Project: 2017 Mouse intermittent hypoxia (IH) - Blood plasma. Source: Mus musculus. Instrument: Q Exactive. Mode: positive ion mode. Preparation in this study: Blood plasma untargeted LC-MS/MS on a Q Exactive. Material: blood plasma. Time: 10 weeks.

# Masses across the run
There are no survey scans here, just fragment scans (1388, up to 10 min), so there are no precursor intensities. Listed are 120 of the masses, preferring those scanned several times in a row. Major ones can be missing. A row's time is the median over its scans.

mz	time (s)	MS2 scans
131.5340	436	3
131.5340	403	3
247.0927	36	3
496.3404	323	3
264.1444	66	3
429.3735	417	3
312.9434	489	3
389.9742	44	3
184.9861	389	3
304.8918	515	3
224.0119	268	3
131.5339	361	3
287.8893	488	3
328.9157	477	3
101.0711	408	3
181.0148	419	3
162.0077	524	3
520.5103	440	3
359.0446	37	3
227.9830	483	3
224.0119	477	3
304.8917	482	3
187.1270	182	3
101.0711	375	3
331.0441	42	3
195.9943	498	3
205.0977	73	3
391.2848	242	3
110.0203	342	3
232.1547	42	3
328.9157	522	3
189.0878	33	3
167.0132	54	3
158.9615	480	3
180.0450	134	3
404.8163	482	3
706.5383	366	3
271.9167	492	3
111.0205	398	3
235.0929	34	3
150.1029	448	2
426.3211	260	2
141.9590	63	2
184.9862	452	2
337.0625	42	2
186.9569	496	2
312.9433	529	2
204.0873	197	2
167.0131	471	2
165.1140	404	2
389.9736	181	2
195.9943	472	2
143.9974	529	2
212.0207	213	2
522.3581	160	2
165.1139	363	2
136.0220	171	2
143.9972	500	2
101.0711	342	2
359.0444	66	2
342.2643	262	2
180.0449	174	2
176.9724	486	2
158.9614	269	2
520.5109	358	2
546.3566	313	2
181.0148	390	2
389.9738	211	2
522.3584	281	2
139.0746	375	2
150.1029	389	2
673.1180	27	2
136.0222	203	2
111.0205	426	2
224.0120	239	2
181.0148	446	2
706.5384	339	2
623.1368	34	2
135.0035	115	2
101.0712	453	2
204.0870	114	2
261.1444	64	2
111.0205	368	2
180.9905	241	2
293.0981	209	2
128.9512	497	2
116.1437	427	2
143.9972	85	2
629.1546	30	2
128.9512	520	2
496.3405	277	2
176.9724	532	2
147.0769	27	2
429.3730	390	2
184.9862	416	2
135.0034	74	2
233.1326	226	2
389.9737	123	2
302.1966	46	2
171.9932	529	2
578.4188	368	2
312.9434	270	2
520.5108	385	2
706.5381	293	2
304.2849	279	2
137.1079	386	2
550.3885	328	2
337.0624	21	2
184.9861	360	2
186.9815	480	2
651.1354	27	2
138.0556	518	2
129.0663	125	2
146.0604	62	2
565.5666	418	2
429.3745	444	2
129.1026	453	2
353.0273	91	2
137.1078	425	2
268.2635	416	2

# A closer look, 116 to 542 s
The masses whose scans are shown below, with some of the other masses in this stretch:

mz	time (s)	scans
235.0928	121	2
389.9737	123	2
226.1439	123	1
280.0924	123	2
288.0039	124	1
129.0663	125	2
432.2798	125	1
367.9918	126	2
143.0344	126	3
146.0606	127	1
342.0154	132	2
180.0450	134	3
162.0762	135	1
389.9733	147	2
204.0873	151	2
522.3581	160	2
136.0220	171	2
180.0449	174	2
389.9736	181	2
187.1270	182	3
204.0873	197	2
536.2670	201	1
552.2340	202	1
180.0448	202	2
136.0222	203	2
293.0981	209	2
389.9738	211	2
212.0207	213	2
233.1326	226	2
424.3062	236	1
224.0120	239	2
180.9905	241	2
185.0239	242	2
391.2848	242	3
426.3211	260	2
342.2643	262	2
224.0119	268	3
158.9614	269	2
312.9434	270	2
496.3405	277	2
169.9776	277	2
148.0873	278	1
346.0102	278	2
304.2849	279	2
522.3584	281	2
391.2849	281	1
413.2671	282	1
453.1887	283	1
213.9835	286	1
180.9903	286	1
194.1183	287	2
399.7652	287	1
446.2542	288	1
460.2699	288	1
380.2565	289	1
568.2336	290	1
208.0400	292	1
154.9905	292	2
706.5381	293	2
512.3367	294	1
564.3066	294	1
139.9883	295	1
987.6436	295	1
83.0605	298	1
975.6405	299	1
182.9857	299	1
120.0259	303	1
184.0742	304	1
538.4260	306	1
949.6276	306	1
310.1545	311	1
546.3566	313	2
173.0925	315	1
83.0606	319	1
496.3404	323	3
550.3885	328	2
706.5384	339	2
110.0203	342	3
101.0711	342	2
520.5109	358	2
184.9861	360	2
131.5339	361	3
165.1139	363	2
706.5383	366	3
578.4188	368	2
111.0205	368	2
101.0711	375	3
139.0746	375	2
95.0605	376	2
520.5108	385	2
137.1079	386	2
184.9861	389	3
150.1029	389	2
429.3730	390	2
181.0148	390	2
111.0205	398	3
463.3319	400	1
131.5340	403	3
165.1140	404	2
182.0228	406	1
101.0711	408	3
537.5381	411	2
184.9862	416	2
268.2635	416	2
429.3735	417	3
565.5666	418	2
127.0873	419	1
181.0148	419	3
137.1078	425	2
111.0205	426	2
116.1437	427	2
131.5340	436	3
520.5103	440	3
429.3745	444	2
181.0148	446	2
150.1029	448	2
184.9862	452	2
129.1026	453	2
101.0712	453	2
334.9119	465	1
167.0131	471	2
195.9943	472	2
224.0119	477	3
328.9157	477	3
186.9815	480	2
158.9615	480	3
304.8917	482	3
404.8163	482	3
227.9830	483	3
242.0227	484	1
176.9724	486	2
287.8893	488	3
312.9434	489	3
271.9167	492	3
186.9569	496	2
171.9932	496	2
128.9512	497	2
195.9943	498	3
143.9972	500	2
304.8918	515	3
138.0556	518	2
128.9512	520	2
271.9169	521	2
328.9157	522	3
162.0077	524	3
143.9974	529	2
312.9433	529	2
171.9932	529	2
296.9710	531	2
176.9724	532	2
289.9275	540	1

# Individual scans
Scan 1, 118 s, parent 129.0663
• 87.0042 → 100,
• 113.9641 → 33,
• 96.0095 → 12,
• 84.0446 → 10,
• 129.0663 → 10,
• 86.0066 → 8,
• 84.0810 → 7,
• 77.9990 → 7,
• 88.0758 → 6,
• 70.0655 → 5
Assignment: Ion formula probably C5H9N2O2+. Another ion of the same compound would help confirm this. Some main peaks are unassigned, so the spectrum may be mixed.

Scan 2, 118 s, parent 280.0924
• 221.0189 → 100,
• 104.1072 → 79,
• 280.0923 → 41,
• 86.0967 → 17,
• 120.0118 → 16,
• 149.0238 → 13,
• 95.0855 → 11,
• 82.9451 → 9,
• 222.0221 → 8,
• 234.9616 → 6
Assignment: Likely Glycero-3-phosphocholine, C[N+](C)(C)CCOP(=O)([O-])OCC(O)CO or a close isomer (C8H20NO6P, [M+Na]+). (p = 0.75).
Candidates for C8H20NO6P [M+Na]+, with the chance of each: Glycero-3-phosphocholine, C[N+](C)(C)CCOP(=O)([O-])OCC(O)CO: 36%; beta-glycerylphosphocholine, C[N+](C)(C)CCOP(=O)([O-])OC(CO)CO: 5%; other: 59%
Peak formulas, by exact mass: m/z 86.0967 C5H12N+; m/z 95.0855 C7H11+; m/z 104.1072 C5H14NO+; m/z 221.0189 C5H11NaO6P+ (loss of C3H9N); m/z 280.0923 C8H20NNaO6P+ (precursor)

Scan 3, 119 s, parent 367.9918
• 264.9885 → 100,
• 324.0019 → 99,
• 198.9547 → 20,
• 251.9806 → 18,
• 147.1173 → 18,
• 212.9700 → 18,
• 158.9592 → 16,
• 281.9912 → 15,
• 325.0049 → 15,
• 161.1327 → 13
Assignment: Reads as iron adduct ion (FeC9H14NO11+). (p = 0.80)

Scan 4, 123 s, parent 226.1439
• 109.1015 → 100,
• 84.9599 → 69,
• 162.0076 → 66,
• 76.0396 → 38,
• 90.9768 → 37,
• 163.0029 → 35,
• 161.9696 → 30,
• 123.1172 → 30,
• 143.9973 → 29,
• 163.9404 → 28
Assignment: C12H20NO3+; most likely C12H19NO3 as [M+H]+. No structure assigned. Some main peaks are unassigned, so the spectrum may be mixed.

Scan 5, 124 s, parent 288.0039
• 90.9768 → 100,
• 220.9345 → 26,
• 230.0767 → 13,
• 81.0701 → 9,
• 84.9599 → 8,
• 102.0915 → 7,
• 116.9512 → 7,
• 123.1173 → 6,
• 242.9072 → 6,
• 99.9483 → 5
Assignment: Reads as inorganic or metal-containing ion. (p = 0.80)

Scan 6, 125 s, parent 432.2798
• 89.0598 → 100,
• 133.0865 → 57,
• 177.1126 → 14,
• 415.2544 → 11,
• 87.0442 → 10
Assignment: Likely Nonaethylene glycol, OCCOCCOCCOCCOCCOCCOCCOCCOCCO (C18H38O10, [M+NH4]+). (p = 0.87).
Candidates for C18H38O10 [M+NH4]+, with the chance of each: Nonaethylene glycol, OCCOCCOCCOCCOCCOCCOCCOCCOCCO: 87%; other: 13%
Peak formulas, by exact mass: m/z 87.0442 C4H7O2+; m/z 89.0598 C4H9O2+ (*CCOCCO); m/z 133.0865 C6H13O3+ (*CCOCCOCCO); m/z 177.1126 C8H17O4+ (*CCOCCOCCOCCO); m/z 415.2544 C18H39O10+ (loss of NH3)

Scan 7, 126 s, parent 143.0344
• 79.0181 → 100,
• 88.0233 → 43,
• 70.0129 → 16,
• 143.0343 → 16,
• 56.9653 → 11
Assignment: Ion formula probably C6H7O4+. A better scan would help confirm this. (p = 0.74).
Peak formulas, by exact mass: m/z 79.0181 C5H3O+ (loss of CH2O2 + H2O); m/z 143.0343 C6H7O4+ (precursor)

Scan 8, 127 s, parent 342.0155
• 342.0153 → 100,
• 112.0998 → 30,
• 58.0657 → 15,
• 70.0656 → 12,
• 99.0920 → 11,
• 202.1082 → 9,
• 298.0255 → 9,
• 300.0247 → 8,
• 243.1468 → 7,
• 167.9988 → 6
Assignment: Neutral losses: CO2 to 298.0255. Small ions: 99.0920 C5H11N2+, 70.0656 C4H8N+, 58.0657 C3H8N+. Commonly read as 70.0656 (proline immonium), though other structures fit. No confident formula. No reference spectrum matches.

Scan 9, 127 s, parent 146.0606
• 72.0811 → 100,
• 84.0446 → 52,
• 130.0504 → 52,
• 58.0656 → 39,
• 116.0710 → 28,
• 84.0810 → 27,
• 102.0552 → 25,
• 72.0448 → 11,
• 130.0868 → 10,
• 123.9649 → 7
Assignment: Ion formula probably C9H8NO+. May be an in-source fragment. Some main peaks are unassigned, so the spectrum may be mixed.

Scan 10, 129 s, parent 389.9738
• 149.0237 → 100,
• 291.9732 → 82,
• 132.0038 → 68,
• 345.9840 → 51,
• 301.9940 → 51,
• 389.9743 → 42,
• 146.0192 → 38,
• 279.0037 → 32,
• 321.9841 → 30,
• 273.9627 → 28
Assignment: Neutral losses: CO2 to 345.9840. No confident formula. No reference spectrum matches.

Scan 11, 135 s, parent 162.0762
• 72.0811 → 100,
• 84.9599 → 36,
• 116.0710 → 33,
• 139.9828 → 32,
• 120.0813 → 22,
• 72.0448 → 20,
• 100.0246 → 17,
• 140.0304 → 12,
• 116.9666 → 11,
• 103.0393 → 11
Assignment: C6H12NO4+; most likely C6H11NO4 as [M+H]+. No structure assigned. (p = 0.76).
Peak formulas, by exact mass: m/z 72.0448 C3H6NO+ (loss of C3H6O3); m/z 72.0811 C4H10N+ (loss of C2H2O4); m/z 103.0393 C4H7O3+ (loss of C2H5NO); m/z 116.0710 C5H10NO2+ (loss of CH2O2)

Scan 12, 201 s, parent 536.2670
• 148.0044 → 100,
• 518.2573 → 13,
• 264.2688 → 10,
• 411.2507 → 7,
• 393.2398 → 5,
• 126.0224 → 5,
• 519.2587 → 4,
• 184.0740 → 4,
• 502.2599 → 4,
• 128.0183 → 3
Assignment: [M+Na]+ of C26H43NO7S; a weak lead is CC(CCC(=O)NCCS(=O)(=O)O)C1CCC2C3C(O)CC4CC(O)CCC4(C)C3CC(=O)C12C or something close to it. (p = 0.62). Likely class: Steroids and steroid derivatives.
Peak formulas, by exact mass: m/z 126.0224 C2H8NO3S+; m/z 148.0044 C2H7NNaO3S+; m/z 264.2688 C18H34N+; m/z 411.2507 C24H36NaO4+; m/z 518.2573 C26H41NNaO6S+ (loss of H2O)

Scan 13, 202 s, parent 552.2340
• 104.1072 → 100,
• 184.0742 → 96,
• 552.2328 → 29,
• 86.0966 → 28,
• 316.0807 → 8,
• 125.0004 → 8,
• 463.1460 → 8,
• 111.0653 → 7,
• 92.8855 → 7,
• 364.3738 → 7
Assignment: Small ions: 104.1072 C5H14NO+, 86.0966 C5H12N+. Commonly read as 104.1072 (choline), though other structures fit. Tentative formulas, best first: C25H40NNaO9P+, score 0.18. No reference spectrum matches.

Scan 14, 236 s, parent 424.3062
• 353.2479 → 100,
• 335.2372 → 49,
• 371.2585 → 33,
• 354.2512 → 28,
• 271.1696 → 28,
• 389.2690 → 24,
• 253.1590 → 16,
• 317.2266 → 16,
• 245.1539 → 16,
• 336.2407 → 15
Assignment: [M+NH4]+ of C24H38O5; best candidate, uncertain: 7-Ketodeoxycholic acid, CC(CCC(=O)O)C1CCC2C3C(=O)CC4CC(O)CCC4(C)C3CC(O)C12C. (p = 0.67).
Candidates for C24H38O5 [M+NH4]+, with the chance of each: 7-Ketodeoxycholic acid, CC(CCC(=O)O)C1CCC2C3C(=O)CC4CC(O)CCC4(C)C3CC(O)C12C: 67%; other: 33%
Peak formulas, by exact mass: m/z 335.2372 C24H31O+; m/z 353.2479 C24H33O2+; m/z 371.2585 C24H35O3+ (loss of 2 H2O + NH3); m/z 389.2690 C24H37O4+ (loss of H2O + NH3)

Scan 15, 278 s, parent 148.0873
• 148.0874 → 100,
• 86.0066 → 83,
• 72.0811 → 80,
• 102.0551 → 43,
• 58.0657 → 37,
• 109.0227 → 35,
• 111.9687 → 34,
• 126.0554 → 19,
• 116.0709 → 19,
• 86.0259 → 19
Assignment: Ion formula probably C8H10N3+. This spectrum alone may not be enough to confirm it. Some main peaks are unassigned, so the spectrum may be mixed.

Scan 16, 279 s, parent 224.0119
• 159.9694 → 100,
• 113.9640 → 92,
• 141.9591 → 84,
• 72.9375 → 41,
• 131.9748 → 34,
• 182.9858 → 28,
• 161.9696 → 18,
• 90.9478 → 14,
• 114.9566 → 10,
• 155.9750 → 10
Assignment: Reads as inorganic or metal-containing ion. (p = 0.80)

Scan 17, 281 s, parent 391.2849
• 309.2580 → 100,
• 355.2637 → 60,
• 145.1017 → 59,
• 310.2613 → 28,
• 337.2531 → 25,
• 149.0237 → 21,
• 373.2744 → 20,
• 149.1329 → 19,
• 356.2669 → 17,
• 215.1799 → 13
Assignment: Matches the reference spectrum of 12-Ketolithocholic acid. Formula C24H38O4, ion [M+H]+, structure C1C(=O)C2(C)C(C(C)CCC(=O)O)CCC2C2CCC3CC(O)CCC3(C)C12.
Peak formulas, by exact mass: m/z 145.1017 C11H13+; m/z 149.1329 C11H17+; m/z 215.1799 C16H23+; m/z 309.2580 C23H33+; m/z 337.2531 C24H33O+ (loss of 3 H2O); m/z 355.2637 C24H35O2+ (loss of 2 H2O); m/z 373.2744 C24H37O3+ (loss of H2O)

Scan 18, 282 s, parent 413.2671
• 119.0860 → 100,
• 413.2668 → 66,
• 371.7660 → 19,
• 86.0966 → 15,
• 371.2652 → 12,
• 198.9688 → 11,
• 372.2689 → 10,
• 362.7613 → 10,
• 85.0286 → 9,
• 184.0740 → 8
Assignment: Appears at about the same time as scan 17, and the two masses fit one molecule, C24H38O4, as [M+H]+ there and [M+Na]+ here. From this scan alone: Small ions: 119.0860 C9H11+, 86.0966 C5H12N+, 85.0286 C4H5O2+. No confident formula. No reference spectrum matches.

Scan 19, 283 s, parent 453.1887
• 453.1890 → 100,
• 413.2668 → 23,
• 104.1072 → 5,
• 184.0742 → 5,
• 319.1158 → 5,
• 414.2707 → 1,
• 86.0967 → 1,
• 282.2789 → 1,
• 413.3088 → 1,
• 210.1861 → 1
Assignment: The ion is C24H30NaO7+. Another ion of the same compound would help confirm this.

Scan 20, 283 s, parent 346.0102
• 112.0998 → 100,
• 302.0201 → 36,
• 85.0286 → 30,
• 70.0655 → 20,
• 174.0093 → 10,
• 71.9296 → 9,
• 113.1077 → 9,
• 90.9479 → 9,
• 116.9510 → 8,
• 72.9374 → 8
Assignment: Reads as iron adduct ion (FeC10H14N2O8+). (p = 0.72)

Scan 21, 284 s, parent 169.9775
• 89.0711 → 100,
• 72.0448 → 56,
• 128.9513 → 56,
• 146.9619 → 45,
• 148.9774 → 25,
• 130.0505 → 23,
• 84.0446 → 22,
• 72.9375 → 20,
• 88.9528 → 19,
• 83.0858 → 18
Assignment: Reads as inorganic or metal-containing ion. (p = 0.80)

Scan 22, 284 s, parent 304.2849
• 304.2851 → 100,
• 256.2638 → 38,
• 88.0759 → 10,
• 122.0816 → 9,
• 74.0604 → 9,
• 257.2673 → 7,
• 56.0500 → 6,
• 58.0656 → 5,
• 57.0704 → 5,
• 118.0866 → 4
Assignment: [M+H]+ of C17H37NO3; a weak lead is N,N-bis(2-hydroxyethyl)tridecan-1-amine oxide, CCCCCCCCCCCCC[N+]([O-])(CCO)CCO or something close to it. (p = 0.55).
Peak formulas, by exact mass: m/z 56.0500 C3H6N+; m/z 57.0704 C4H9+; m/z 58.0656 C3H8N+; m/z 74.0604 C3H8NO+; m/z 88.0759 C4H10NO+; m/z 118.0866 C5H12NO2+; m/z 122.0816 C4H12NO3+; m/z 256.2638 C16H34NO+ (loss of CH4O2); m/z 304.2851 C17H38NO3+ (precursor)

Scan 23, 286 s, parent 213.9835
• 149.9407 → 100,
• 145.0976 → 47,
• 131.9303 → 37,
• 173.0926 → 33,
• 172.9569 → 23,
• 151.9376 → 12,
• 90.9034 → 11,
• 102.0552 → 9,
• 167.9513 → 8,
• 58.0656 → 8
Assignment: Reads as inorganic or metal-containing ion. (p = 0.80)

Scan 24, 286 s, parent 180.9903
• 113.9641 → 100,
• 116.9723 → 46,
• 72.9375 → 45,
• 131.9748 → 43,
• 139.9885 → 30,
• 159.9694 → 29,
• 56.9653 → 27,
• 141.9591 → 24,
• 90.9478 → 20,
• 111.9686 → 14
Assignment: Reads as inorganic or metal-containing ion. (p = 0.80)

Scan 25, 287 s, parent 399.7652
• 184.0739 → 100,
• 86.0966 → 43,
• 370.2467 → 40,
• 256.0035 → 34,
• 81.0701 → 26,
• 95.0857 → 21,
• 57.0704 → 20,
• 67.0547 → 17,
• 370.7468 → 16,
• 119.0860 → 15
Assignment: Small ions: 119.0860 C9H11+, 95.0857 C7H11+, 86.0966 C5H12N+, 81.0701 C6H9+, 67.0547 C5H7+, 57.0704 C4H9+. No confident formula. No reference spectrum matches.

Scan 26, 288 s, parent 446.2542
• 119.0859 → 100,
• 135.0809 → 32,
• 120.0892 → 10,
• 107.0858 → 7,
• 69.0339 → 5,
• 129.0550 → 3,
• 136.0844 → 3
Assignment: C25H36NO6+; most likely C25H32O6 as [M+NH4]+. No structure assigned. (p = 0.90).
Candidates for C25H32O6 [M+NH4]+, with the chance of each: Cc1ccc(C2OC(C(O)CO)C3OC(c4ccc(C)c(C)c4)OC(C)C3O2)cc1C: 13%; Cc1ccc(C2OC3COC(c4ccc(C(C)C)cc4)OC3C(C(O)CO)O2)cc1C: 9%; Cc1ccc(C2OCC3OC(c4ccc(C(C)C)cc4)OC(C(O)CO)C3O2)cc1C: 5%; other: 73%
Peak formulas, by exact mass: m/z 69.0339 C4H5O+; m/z 107.0858 C8H11+; m/z 119.0859 C9H11+; m/z 135.0809 C9H11O+

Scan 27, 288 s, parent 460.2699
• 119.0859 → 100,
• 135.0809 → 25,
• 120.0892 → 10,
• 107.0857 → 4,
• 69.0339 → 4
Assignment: Small ions: 119.0859 C9H11+. No confident formula. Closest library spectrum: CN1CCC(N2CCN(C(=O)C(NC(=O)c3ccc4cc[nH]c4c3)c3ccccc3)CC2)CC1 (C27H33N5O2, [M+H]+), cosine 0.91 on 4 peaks; too weak to name it.

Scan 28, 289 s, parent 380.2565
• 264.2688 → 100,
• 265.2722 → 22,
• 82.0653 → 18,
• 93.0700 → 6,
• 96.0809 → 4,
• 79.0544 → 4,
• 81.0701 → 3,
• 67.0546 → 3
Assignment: Probably SPBP 18:1;O2, C18H38NO5P, as [M+H]+. Some main peaks are unassigned, so the spectrum may be mixed.

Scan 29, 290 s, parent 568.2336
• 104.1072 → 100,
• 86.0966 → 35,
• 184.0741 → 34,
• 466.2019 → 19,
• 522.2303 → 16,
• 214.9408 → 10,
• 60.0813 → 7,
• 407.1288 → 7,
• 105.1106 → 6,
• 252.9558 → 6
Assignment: Neutral losses: CH2O2 to 522.2303. Small ions: 104.1072 C5H14NO+, 86.0966 C5H12N+, 60.0813 C3H10N+. Commonly read as 104.1072 (choline), though other structures fit. No confident formula. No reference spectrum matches.

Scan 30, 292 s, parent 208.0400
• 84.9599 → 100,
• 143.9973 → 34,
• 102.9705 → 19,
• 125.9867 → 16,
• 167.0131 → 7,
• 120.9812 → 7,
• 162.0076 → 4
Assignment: Reads as calcium adduct ion (CaC7H10N3O2+). (p = 0.80)

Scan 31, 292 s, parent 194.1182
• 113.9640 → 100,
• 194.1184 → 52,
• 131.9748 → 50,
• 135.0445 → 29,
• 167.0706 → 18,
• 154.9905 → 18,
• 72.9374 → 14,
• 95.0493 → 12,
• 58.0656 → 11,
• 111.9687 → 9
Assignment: Ion formula probably C11H16NO2+. A better scan would help confirm this. Some main peaks are unassigned, so the spectrum may be mixed.

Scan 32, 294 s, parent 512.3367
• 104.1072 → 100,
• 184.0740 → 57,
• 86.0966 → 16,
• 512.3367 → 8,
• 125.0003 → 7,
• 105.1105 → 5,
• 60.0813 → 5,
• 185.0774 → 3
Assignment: A weak lead: LPC 16:0;O, C24H50NO8P, [M+H]+. (p = 0.99).
Peak formulas, by exact mass: m/z 60.0813 C3H10N+; m/z 86.0966 C5H12N+; m/z 104.1072 C5H14NO+; m/z 125.0003 C2H6O4P+; m/z 184.0740 C5H15NO4P+; m/z 512.3367 C24H51NO8P+ (precursor)

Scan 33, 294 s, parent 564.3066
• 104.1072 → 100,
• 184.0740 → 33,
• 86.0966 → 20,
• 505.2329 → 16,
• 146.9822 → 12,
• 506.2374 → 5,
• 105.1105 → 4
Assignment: A weak lead: LPC 20:5, C28H48NO7P, [M+Na]+. (p = 0.66).
Peak formulas, by exact mass: m/z 86.0966 C5H12N+; m/z 104.1072 C5H14NO+; m/z 146.9822 C2H5NaO4P+; m/z 505.2329 C25H39NaO7P+ (loss of C3H9N)

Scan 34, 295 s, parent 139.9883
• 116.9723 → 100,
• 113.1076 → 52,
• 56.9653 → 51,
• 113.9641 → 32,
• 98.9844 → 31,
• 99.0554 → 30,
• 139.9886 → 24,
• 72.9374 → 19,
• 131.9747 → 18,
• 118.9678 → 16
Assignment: Reads as inorganic or metal-containing ion. A better scan would help confirm this. (p = 0.78)

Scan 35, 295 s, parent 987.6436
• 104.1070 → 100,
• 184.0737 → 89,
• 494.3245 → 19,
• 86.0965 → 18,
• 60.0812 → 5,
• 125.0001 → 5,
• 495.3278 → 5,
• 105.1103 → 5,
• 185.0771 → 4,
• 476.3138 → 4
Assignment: Ion formula probably C48H97N2O14P2+. (p = 0.88). Likely class: Glycerophospholipids.
Peak formulas, by exact mass: m/z 60.0812 C3H10N+; m/z 86.0965 C5H12N+; m/z 104.1070 C5H14NO+; m/z 125.0001 C2H6O4P+; m/z 184.0737 C5H15NO4P+; m/z 494.3245 C24H49NO7P+

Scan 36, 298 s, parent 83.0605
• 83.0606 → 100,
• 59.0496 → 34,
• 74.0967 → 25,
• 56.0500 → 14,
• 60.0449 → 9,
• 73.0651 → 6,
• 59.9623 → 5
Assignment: The ion is C4H7N2+.

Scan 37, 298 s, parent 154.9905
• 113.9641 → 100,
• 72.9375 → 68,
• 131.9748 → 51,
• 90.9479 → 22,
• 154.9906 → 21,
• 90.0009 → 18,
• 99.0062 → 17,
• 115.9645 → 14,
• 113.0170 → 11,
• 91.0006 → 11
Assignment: Reads as inorganic or metal-containing ion. (p = 0.80)

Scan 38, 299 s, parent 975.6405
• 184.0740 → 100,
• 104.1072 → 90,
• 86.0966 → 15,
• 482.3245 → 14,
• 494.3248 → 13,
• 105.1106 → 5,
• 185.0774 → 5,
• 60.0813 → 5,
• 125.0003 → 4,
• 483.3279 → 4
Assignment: Small ions: 104.1072 C5H14NO+, 86.0966 C5H12N+. Commonly read as 104.1072 (choline), though other structures fit. No confident formula. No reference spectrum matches.

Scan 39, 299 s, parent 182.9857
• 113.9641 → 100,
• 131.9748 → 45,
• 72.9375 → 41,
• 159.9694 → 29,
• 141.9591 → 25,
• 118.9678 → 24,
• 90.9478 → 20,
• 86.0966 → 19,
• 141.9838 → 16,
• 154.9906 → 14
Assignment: Reads as inorganic or metal-containing ion. (p = 0.80)

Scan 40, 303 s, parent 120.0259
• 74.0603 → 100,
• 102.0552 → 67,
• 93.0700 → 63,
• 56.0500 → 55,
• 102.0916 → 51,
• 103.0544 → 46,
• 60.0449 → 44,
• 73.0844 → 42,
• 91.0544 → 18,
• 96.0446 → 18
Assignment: No confident formula. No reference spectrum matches.

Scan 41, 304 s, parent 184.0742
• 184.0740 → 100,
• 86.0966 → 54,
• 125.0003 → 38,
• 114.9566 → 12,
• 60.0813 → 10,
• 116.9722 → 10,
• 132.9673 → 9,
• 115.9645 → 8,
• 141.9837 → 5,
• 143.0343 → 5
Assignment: The ion is C5H15NO4P+. A better scan would help confirm this. (p = 0.98).
Peak formulas, by exact mass: m/z 60.0813 C3H10N+; m/z 86.0966 C5H12N+ (loss of H3PO4); m/z 125.0003 C2H6O4P+ (loss of C3H9N); m/z 184.0740 C5H15NO4P+ (precursor)

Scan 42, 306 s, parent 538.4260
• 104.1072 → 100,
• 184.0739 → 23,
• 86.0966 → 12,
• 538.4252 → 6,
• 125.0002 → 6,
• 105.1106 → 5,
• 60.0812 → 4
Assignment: C28H61NO6P+; most likely C28H60NO6P as [M+H]+. No structure assigned. (p = 0.88).
Peak formulas, by exact mass: m/z 60.0812 C3H10N+; m/z 86.0966 C5H12N+; m/z 104.1072 C5H14NO+; m/z 125.0002 C2H6O4P+; m/z 184.0739 C5H15NO4P+; m/z 538.4252 C28H61NO6P+ (precursor)

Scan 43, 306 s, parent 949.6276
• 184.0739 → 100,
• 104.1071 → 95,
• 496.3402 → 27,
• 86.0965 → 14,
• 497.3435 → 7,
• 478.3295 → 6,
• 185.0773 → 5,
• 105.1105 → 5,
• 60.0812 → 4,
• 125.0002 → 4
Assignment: Small ions: 104.1071 C5H14NO+, 86.0965 C5H12N+. Commonly read as 104.1071 (choline), though other structures fit. No confident formula. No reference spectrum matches.

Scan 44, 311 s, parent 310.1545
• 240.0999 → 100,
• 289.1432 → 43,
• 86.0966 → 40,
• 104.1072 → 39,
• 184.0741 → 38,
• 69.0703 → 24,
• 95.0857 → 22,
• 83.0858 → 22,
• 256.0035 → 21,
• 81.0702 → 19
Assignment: Small ions: 104.1072 C5H14NO+, 95.0857 C7H11+, 86.0966 C5H12N+, 83.0858 C6H11+, 81.0702 C6H9+, 69.0703 C5H9+. Commonly read as 104.1072 (choline), though other structures fit. No confident formula. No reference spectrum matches.

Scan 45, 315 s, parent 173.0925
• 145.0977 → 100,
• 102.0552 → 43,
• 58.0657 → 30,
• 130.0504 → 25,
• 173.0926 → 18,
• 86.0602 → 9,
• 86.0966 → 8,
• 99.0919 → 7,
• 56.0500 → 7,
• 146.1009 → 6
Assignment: C7H13N2O3+; most likely C7H12N2O3 as [M+H]+. No structure assigned. (p = 0.85).
Candidates for C7H12N2O3 [M+H]+, with the chance of each: 2-(4-methyl-2-oxopiperazin-1-yl)acetic acid, CN1CCN(CC(=O)O)C(=O)C1: 10%; 1,4-dimethyl-5-oxopiperazine-2-carboxylic acid, CN1CC(C(=O)O)N(C)CC1=O: 4%; other: 86%
Peak formulas, by exact mass: m/z 56.0500 C3H6N+; m/z 58.0657 C3H8N+; m/z 86.0602 C4H8NO+ (loss of C3H5NO2); m/z 86.0966 C5H12N+ (loss of C2HNO3); m/z 99.0919 C5H11N2+ (loss of C2H2O3); m/z 102.0552 C4H8NO2+ (loss of C3H5NO); m/z 130.0504 C5H8NO3+ (loss of C2H5N); m/z 145.0977 C6H13N2O2+ (loss of CO); m/z 173.0926 C7H13N2O3+ (precursor)

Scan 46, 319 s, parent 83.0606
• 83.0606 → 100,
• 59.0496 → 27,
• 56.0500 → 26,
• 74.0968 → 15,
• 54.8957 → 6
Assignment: Ion formula probably C4H7N2+.

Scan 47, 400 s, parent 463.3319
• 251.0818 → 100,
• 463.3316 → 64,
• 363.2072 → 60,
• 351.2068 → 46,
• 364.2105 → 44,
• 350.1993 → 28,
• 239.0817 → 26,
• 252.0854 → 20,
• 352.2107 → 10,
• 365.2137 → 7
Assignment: C30H43N2O2+; most likely C30H42N2O2 as [M+H]+. No structure assigned. (p = 0.92).
Candidates for C30H42N2O2 [M+H]+, with the chance of each: 1,4-bis(2-ethylhexylamino)anthracene-9,10-dione, CCCCC(CC)CNc1ccc(NCC(CC)CCCC)c2c1C(=O)c1ccccc1C2=O: 18%; 1,4-bis(octylamino)anthracene-9,10-dione, CCCCCCCCNc1ccc(NCCCCCCCC)c2c1C(=O)c1ccccc1C2=O: 15%; other: 67%
Peak formulas, by exact mass: m/z 239.0817 C14H11N2O2+; m/z 251.0818 C15H11N2O2+; m/z 350.1993 C22H26N2O2+•; m/z 351.2068 C22H27N2O2+; m/z 363.2072 C23H27N2O2+; m/z 463.3316 C30H43N2O2+ (precursor)

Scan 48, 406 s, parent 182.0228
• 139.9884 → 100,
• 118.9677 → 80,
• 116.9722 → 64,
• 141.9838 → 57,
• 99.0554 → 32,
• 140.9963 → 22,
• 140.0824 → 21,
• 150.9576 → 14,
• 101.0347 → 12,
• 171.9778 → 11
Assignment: Reads as inorganic or metal-containing ion. (p = 0.80)

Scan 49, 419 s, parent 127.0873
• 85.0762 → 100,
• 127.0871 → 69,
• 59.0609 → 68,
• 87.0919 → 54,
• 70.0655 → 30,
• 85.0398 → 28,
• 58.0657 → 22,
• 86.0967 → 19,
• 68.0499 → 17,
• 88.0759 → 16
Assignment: C6H11N2O+; most likely C6H10N2O as [M+H]+. No structure assigned. (p = 0.87).
Candidates for C6H10N2O [M+H]+, with the chance of each: 2,4-dimethyl-4,5-dihydro-1H-pyrimidin-6-one, CC1=NC(C)CC(=O)N1: 19%; 2,5-dimethyl-4,5-dihydro-1H-pyrimidin-6-one, CC1=NCC(C)C(=O)N1: 6%; other: 75%
Peak formulas, by exact mass: m/z 58.0657 C3H8N+ (loss of C3H3NO); m/z 59.0609 C2H7N2+ (loss of C4H4O); m/z 68.0499 C4H6N+ (loss of C2H5NO); m/z 70.0655 C4H8N+ (loss of C2H3NO); m/z 85.0398 C3H5N2O+ (loss of C3H6); m/z 85.0762 C4H9N2+ (loss of C2H2O); m/z 88.0759 C4H10NO+ (loss of C2HN); m/z 127.0871 C6H11N2O+ (precursor)

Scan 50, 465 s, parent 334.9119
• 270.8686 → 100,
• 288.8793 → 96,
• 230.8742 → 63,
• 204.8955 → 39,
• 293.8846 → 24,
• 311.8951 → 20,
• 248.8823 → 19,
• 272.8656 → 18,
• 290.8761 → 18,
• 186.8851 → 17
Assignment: Reads as inorganic or metal-containing ion. (p = 0.80)

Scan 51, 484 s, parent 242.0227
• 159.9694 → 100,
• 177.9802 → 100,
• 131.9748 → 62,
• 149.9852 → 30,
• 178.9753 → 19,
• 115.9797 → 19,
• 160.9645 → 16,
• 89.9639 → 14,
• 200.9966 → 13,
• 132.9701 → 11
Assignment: Reads as inorganic or metal-containing ion. (p = 0.80)

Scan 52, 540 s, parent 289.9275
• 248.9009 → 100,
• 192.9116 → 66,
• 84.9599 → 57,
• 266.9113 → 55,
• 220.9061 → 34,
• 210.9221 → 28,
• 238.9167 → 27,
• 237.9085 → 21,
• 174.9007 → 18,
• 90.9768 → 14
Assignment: Reads as inorganic or metal-containing ion. (p = 0.80)

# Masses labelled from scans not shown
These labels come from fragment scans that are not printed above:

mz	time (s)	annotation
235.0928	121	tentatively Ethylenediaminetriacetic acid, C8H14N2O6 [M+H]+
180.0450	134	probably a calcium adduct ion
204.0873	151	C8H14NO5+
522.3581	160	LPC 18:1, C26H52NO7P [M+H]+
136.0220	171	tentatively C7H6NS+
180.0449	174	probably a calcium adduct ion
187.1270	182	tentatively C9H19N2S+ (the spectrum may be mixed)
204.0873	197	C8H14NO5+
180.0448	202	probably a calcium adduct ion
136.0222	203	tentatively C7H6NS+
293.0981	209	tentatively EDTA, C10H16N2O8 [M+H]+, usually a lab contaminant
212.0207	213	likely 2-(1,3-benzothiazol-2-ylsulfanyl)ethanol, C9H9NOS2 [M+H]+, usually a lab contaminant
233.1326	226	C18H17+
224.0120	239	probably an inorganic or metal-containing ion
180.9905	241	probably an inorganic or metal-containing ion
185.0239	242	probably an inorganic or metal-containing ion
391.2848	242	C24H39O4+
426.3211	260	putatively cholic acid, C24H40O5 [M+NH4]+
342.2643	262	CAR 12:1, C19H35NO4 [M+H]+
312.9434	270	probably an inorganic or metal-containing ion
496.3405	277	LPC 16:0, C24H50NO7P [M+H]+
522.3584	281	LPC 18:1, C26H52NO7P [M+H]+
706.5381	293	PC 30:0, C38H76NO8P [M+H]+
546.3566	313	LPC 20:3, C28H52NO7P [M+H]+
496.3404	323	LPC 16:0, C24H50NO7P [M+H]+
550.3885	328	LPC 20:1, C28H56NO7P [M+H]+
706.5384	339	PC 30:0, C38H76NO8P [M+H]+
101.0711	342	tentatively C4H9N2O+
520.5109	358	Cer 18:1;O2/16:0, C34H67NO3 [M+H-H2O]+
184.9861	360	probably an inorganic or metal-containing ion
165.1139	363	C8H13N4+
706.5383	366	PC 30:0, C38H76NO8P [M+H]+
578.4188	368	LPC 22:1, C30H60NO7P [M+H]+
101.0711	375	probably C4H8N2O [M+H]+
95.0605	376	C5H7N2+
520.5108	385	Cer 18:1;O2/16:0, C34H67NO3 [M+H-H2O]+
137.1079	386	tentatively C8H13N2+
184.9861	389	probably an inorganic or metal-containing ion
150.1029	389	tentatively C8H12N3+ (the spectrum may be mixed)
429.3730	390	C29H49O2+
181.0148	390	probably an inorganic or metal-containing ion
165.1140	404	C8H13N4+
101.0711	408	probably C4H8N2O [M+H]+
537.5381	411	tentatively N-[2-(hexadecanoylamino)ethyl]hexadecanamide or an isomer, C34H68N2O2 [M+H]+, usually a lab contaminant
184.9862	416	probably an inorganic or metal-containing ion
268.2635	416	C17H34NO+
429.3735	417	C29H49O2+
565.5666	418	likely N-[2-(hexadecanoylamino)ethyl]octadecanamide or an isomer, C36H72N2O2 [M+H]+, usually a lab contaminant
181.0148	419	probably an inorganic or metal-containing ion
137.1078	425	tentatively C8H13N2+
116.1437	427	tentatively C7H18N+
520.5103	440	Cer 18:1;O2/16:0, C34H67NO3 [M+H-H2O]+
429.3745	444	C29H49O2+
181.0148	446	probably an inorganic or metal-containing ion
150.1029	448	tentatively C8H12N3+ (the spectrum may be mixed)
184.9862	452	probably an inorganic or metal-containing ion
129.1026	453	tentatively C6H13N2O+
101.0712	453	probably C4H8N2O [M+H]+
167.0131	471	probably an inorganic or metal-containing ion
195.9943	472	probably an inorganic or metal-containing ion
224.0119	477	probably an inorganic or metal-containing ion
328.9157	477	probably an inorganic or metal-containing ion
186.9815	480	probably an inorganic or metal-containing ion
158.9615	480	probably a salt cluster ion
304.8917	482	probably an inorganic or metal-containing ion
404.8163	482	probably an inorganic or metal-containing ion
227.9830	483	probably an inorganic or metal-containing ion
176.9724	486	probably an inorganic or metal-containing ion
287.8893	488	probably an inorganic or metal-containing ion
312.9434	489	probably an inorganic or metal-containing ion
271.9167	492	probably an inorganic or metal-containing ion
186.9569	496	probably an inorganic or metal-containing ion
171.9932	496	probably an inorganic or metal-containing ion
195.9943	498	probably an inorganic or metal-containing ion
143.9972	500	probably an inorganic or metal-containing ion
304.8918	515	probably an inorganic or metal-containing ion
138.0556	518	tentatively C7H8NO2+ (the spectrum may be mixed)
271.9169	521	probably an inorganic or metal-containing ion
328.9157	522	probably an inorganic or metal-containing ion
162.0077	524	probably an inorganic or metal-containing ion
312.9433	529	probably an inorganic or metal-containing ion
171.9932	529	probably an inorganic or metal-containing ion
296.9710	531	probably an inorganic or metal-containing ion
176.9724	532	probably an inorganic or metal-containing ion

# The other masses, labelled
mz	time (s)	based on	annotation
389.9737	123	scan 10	unknown
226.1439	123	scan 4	probably C12H19NO3 [M+H]+ (the spectrum may be mixed)
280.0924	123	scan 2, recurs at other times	likely Glycero-3-phosphocholine or an isomer, C8H20NO6P [M+Na]+ (perhaps background, or a peak's tail)
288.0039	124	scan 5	probably an inorganic or metal-containing ion
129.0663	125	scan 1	tentatively C5H9N2O2+ (the spectrum may be mixed)
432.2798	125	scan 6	likely Nonaethylene glycol, C18H38O10 [M+NH4]+, usually a lab contaminant
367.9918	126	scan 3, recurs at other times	probably an iron adduct ion (perhaps background, or a peak's tail)
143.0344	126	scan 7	tentatively C6H7O4+
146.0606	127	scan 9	tentatively C9H8NO+ (the spectrum may be mixed)
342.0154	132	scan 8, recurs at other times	unknown (perhaps background, or a peak's tail)
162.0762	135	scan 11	probably C6H11NO4 [M+H]+
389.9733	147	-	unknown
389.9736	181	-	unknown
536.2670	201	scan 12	tentatively CC(CCC(=O)NCCS(=O)(=O)O)C1CCC2C3C(O)CC4CC(O)CCC4(C)C3CC(=O)C12C or an isomer, C26H43NO7S [M+Na]+
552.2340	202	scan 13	unknown
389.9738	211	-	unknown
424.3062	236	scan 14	tentatively 7-Ketodeoxycholic acid, C24H38O5 [M+NH4]+
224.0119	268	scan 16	probably an inorganic or metal-containing ion
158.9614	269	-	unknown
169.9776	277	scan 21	probably an inorganic or metal-containing ion
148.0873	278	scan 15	tentatively C8H10N3+ (the spectrum may be mixed)
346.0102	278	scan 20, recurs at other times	probably an iron adduct ion (perhaps background, or a peak's tail)
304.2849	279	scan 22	tentatively N,N-bis(2-hydroxyethyl)tridecan-1-amine oxide or an isomer, C17H37NO3 [M+H]+, usually a lab contaminant
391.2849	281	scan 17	putatively 12-Ketolithocholic acid, C24H38O4 [M+H]+
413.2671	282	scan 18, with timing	probably [M+Na]+ of the molecule that gives 391.2849 (putatively 12-Ketolithocholic acid)
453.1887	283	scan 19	probably C24H30NaO7+
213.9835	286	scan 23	probably an inorganic or metal-containing ion
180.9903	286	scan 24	probably an inorganic or metal-containing ion
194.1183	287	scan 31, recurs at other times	tentatively C11H16NO2+ (the spectrum may be mixed) (perhaps background, or a peak's tail)
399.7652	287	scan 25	unknown
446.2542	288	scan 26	probably C25H32O6 [M+NH4]+
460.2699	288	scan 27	unknown
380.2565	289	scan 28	likely SPBP 18:1;O2, C18H38NO5P [M+H]+ (the spectrum may be mixed)
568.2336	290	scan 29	unknown
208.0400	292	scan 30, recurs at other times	probably a calcium adduct ion (perhaps background, or a peak's tail)
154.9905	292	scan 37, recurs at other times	probably an inorganic or metal-containing ion (perhaps background, or a peak's tail)
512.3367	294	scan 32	tentatively LPC 16:0;O, C24H50NO8P [M+H]+
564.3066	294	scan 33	tentatively LPC 20:5, C28H48NO7P [M+Na]+
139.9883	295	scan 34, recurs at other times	probably an inorganic or metal-containing ion (perhaps background, or a peak's tail)
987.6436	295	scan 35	tentatively C48H97N2O14P2+
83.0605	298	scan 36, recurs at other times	probably C4H7N2+ (perhaps background, or a peak's tail)
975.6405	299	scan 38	unknown
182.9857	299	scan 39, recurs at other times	probably an inorganic or metal-containing ion (perhaps background, or a peak's tail)
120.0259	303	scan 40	unknown
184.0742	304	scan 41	probably C5H15NO4P+
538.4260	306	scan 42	probably C28H60NO6P [M+H]+
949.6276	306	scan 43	unknown
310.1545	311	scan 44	unknown
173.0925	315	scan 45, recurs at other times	probably C7H12N2O3 [M+H]+ (perhaps background, or a peak's tail)
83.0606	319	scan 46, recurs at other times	tentatively C4H7N2+ (perhaps background, or a peak's tail)
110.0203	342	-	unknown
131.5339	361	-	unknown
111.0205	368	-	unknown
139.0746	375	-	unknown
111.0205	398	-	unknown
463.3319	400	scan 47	probably C30H42N2O2 [M+H]+
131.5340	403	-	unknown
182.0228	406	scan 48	probably an inorganic or metal-containing ion
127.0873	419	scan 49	probably C6H10N2O [M+H]+
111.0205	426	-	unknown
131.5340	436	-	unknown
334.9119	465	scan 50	probably an inorganic or metal-containing ion
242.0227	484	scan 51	probably an inorganic or metal-containing ion
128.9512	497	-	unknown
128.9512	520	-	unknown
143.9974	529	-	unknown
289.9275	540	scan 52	probably an inorganic or metal-containing ion

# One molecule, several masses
- At 281 s, 2 masses probably come from one molecule, putatively 12-Ketolithocholic acid (C24H38O4): 391.2849 [M+H]+ and 413.2671 [M+Na]+.